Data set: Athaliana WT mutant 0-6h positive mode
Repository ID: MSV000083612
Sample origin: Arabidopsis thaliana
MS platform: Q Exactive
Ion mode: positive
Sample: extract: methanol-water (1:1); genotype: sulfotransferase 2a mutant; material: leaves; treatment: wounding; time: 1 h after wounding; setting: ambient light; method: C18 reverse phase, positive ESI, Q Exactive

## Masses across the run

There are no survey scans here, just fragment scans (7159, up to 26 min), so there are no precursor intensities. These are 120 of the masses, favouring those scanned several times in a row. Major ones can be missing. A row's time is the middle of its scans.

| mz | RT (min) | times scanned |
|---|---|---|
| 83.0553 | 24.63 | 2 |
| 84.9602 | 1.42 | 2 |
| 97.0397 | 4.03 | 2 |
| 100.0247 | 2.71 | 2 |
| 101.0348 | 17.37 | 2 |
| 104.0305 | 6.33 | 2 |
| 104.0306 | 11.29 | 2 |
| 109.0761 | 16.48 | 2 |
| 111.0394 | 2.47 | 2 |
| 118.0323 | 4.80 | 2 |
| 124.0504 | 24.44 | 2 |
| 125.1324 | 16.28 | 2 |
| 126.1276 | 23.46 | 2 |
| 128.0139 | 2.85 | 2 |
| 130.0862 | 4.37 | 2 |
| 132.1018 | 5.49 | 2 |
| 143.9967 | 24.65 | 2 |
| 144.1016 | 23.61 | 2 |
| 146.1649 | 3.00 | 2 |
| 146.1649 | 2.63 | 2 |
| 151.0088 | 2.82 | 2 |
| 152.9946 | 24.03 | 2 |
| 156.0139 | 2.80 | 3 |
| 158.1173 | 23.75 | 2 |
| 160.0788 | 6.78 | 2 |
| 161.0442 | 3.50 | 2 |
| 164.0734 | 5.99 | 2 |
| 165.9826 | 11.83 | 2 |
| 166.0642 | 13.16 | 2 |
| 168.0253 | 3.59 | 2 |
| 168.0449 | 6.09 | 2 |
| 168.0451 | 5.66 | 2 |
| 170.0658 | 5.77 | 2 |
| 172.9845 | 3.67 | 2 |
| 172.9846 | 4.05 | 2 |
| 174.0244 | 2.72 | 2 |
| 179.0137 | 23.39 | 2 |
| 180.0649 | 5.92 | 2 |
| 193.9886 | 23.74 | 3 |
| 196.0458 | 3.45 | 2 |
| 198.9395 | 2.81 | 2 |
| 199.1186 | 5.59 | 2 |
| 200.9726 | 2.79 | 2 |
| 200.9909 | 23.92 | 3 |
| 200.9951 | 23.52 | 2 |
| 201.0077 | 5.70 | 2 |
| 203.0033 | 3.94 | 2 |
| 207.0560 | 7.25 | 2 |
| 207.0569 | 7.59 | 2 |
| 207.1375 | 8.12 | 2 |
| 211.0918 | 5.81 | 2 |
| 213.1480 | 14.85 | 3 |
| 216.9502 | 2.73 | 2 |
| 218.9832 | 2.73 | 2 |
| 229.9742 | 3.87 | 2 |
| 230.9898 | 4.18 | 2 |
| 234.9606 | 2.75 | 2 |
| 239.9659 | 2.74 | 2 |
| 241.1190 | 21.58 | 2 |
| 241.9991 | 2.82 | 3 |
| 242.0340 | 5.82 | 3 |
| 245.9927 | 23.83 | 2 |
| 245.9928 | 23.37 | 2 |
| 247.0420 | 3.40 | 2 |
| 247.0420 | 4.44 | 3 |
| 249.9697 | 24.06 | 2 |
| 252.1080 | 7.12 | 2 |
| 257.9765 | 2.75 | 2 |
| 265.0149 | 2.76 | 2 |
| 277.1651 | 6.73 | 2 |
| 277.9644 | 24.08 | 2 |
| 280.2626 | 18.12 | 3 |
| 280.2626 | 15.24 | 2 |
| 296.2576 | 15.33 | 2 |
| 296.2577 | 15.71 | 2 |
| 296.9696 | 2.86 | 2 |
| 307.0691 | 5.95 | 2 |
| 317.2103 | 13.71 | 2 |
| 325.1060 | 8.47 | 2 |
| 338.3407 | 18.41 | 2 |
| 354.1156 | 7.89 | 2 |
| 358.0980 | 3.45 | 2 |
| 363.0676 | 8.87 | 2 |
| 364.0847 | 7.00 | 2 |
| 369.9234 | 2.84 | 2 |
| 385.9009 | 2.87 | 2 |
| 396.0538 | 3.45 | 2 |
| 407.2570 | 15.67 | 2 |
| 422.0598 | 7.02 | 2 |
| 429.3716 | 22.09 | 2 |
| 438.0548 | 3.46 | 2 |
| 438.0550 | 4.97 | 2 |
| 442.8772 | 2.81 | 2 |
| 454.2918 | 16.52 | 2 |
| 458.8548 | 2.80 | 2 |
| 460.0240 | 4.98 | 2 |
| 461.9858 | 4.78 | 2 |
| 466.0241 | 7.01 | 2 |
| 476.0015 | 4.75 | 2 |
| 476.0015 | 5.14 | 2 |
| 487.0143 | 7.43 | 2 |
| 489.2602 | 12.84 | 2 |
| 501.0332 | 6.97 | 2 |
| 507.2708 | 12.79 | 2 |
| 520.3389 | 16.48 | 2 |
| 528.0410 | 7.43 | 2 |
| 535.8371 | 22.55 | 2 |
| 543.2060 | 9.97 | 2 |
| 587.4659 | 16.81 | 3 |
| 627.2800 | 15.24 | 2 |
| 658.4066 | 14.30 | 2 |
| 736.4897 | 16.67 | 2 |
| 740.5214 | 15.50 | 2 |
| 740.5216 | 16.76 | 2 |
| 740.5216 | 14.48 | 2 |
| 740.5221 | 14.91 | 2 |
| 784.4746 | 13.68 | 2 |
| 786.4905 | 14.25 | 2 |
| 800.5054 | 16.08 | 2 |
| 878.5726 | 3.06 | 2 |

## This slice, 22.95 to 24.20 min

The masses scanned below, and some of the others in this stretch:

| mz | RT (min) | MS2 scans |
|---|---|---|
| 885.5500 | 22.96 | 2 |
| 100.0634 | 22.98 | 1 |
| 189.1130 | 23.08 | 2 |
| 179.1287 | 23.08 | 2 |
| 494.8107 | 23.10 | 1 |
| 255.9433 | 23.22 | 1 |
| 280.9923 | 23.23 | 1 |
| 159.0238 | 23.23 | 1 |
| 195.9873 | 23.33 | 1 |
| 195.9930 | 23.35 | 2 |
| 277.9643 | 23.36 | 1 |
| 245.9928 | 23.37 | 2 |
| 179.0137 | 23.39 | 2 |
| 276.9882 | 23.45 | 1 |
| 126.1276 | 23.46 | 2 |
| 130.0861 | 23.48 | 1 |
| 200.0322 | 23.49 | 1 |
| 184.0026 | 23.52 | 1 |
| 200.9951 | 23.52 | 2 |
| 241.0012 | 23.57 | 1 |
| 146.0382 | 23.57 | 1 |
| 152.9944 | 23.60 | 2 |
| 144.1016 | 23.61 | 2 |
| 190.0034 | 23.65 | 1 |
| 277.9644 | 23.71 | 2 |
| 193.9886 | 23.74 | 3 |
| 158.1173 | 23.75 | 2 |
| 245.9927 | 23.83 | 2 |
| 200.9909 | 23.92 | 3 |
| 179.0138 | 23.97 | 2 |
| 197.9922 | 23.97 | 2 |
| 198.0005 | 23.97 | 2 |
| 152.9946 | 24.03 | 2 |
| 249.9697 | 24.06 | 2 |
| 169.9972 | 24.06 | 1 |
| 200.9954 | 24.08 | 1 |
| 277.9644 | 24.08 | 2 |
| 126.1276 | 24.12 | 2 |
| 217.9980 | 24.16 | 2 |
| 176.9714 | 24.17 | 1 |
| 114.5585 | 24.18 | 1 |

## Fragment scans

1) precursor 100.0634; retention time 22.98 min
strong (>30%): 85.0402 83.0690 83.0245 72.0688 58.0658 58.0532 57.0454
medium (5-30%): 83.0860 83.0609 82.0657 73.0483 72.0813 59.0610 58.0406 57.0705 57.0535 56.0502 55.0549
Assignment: Neutral losses: CO to 72.0688, C2H2O to 58.0532. Low-mass fragments fit 85.0402 C3H5N2O+, 83.0609 C4H7N2+, 59.0610 C2H7N2+, 58.0658 C3H8N+, 57.0454 C2H5N2+, 56.0502 C3H6N+, 55.0549 C4H7+.

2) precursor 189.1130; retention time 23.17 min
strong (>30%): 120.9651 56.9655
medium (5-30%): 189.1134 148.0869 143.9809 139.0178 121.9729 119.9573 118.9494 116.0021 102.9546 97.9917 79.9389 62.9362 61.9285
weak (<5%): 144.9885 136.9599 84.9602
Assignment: Ion formula C10H13N4+; adduct and structure open. This scan alone may not settle the call. Some main peaks are unassigned, so the spectrum may be mixed.

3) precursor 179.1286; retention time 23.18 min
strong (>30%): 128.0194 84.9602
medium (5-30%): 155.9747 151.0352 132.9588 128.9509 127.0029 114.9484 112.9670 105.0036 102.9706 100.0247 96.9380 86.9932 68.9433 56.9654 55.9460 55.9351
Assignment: Ion formula C9H15N4+; adduct and structure open. This scan alone may not settle the call. Some main peaks are unassigned, so the spectrum may be mixed.

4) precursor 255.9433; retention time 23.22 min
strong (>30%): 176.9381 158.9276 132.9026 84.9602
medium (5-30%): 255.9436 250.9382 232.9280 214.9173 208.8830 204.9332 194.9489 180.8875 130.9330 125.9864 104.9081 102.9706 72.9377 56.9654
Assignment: Likely inorganic or metal-containing ion.

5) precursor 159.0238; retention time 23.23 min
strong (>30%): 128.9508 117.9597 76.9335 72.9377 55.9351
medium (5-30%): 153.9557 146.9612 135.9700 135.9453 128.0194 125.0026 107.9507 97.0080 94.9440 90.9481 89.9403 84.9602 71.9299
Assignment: Likely inorganic or metal-containing ion.

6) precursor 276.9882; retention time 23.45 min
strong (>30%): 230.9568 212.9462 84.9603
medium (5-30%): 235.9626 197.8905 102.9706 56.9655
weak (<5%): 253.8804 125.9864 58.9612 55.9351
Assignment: Likely inorganic or metal-containing ion.

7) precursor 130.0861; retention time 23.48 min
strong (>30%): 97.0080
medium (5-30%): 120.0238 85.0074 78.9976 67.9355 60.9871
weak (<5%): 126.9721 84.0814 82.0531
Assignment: Best ion formula, uncertain: C6H12NO2+. Some main peaks are unassigned, so the spectrum may be mixed.

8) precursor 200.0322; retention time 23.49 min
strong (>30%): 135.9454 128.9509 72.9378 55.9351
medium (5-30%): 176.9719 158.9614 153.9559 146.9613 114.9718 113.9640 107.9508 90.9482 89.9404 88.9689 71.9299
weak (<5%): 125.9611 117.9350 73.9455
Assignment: Likely inorganic or metal-containing ion.

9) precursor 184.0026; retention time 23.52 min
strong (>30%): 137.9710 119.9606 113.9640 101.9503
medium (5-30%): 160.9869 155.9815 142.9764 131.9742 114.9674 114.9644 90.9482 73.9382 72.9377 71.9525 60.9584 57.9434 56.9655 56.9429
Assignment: Likely inorganic or metal-containing ion. This scan alone may not settle the call.

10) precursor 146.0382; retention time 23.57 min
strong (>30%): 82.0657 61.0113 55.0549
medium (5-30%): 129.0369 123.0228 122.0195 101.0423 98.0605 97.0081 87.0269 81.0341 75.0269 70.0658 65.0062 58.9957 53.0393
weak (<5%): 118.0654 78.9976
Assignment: Low-mass fragments fit 98.0605 C5H8NO+, 82.0657 C5H8N+, 81.0341 C5H5O+, 70.0658 C4H8N+, 55.0549 C4H7+, 53.0393 C4H5+.

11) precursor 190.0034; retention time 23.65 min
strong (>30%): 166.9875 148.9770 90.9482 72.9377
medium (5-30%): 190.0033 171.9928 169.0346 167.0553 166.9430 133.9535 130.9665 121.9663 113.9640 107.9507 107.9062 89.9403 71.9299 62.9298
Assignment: Likely inorganic or metal-containing ion.

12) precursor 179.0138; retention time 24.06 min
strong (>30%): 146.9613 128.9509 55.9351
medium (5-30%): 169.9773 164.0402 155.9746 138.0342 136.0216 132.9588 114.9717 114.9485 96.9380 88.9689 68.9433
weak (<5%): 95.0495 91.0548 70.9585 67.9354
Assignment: Likely inorganic or metal-containing ion.

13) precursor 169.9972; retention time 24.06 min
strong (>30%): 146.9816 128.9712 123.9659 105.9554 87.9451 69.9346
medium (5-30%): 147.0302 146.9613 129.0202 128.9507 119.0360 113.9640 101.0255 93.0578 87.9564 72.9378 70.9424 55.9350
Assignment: Likely inorganic or metal-containing ion.

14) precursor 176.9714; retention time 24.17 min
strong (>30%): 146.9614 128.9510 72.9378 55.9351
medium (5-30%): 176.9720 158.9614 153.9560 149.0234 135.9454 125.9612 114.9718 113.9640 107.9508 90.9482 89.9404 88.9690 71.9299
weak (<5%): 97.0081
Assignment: Likely inorganic or metal-containing ion.

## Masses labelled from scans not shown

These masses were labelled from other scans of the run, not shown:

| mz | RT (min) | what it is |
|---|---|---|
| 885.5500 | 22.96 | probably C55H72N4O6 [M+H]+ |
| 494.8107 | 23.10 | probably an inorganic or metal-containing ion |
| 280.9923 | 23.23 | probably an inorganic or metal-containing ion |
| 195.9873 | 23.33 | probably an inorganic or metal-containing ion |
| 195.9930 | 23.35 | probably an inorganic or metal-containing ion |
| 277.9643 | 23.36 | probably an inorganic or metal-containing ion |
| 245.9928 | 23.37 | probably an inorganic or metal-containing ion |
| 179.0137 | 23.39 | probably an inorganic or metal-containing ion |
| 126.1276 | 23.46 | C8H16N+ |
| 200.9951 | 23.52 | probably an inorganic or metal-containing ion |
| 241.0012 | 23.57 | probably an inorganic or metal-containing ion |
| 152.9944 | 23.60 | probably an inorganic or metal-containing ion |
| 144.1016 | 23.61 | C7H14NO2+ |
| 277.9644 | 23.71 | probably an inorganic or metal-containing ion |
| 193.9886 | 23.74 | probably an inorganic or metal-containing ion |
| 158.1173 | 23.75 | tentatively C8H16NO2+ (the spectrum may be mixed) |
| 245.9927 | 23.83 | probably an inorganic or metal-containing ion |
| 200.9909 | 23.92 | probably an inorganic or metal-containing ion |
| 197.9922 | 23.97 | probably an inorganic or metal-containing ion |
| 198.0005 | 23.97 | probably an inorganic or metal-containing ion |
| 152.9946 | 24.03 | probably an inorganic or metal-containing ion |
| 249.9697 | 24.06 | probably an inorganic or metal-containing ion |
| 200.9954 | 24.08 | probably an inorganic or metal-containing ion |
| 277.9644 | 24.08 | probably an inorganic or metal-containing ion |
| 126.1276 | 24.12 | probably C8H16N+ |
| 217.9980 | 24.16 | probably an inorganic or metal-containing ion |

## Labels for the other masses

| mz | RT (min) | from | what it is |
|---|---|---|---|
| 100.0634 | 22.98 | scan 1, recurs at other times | unlabelled (perhaps background, or a peak's tail) |
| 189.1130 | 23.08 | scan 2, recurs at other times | probably C10H13N4+ (the spectrum may be mixed) (perhaps background, or a peak's tail) |
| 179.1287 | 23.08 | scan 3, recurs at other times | probably C9H15N4+ (the spectrum may be mixed) (perhaps background, or a peak's tail) |
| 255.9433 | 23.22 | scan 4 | probably an inorganic or metal-containing ion |
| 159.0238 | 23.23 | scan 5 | probably an inorganic or metal-containing ion |
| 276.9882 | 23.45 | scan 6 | probably an inorganic or metal-containing ion |
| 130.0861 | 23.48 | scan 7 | tentatively C6H12NO2+ (the spectrum may be mixed) |
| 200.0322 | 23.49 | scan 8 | probably an inorganic or metal-containing ion |
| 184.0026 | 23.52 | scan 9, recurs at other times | probably an inorganic or metal-containing ion (perhaps background, or a peak's tail) |
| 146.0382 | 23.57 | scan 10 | unlabelled |
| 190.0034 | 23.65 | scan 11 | probably an inorganic or metal-containing ion |
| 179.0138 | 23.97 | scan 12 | probably an inorganic or metal-containing ion |
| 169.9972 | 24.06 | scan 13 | probably an inorganic or metal-containing ion |
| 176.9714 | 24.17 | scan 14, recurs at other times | probably an inorganic or metal-containing ion (perhaps background, or a peak's tail) |
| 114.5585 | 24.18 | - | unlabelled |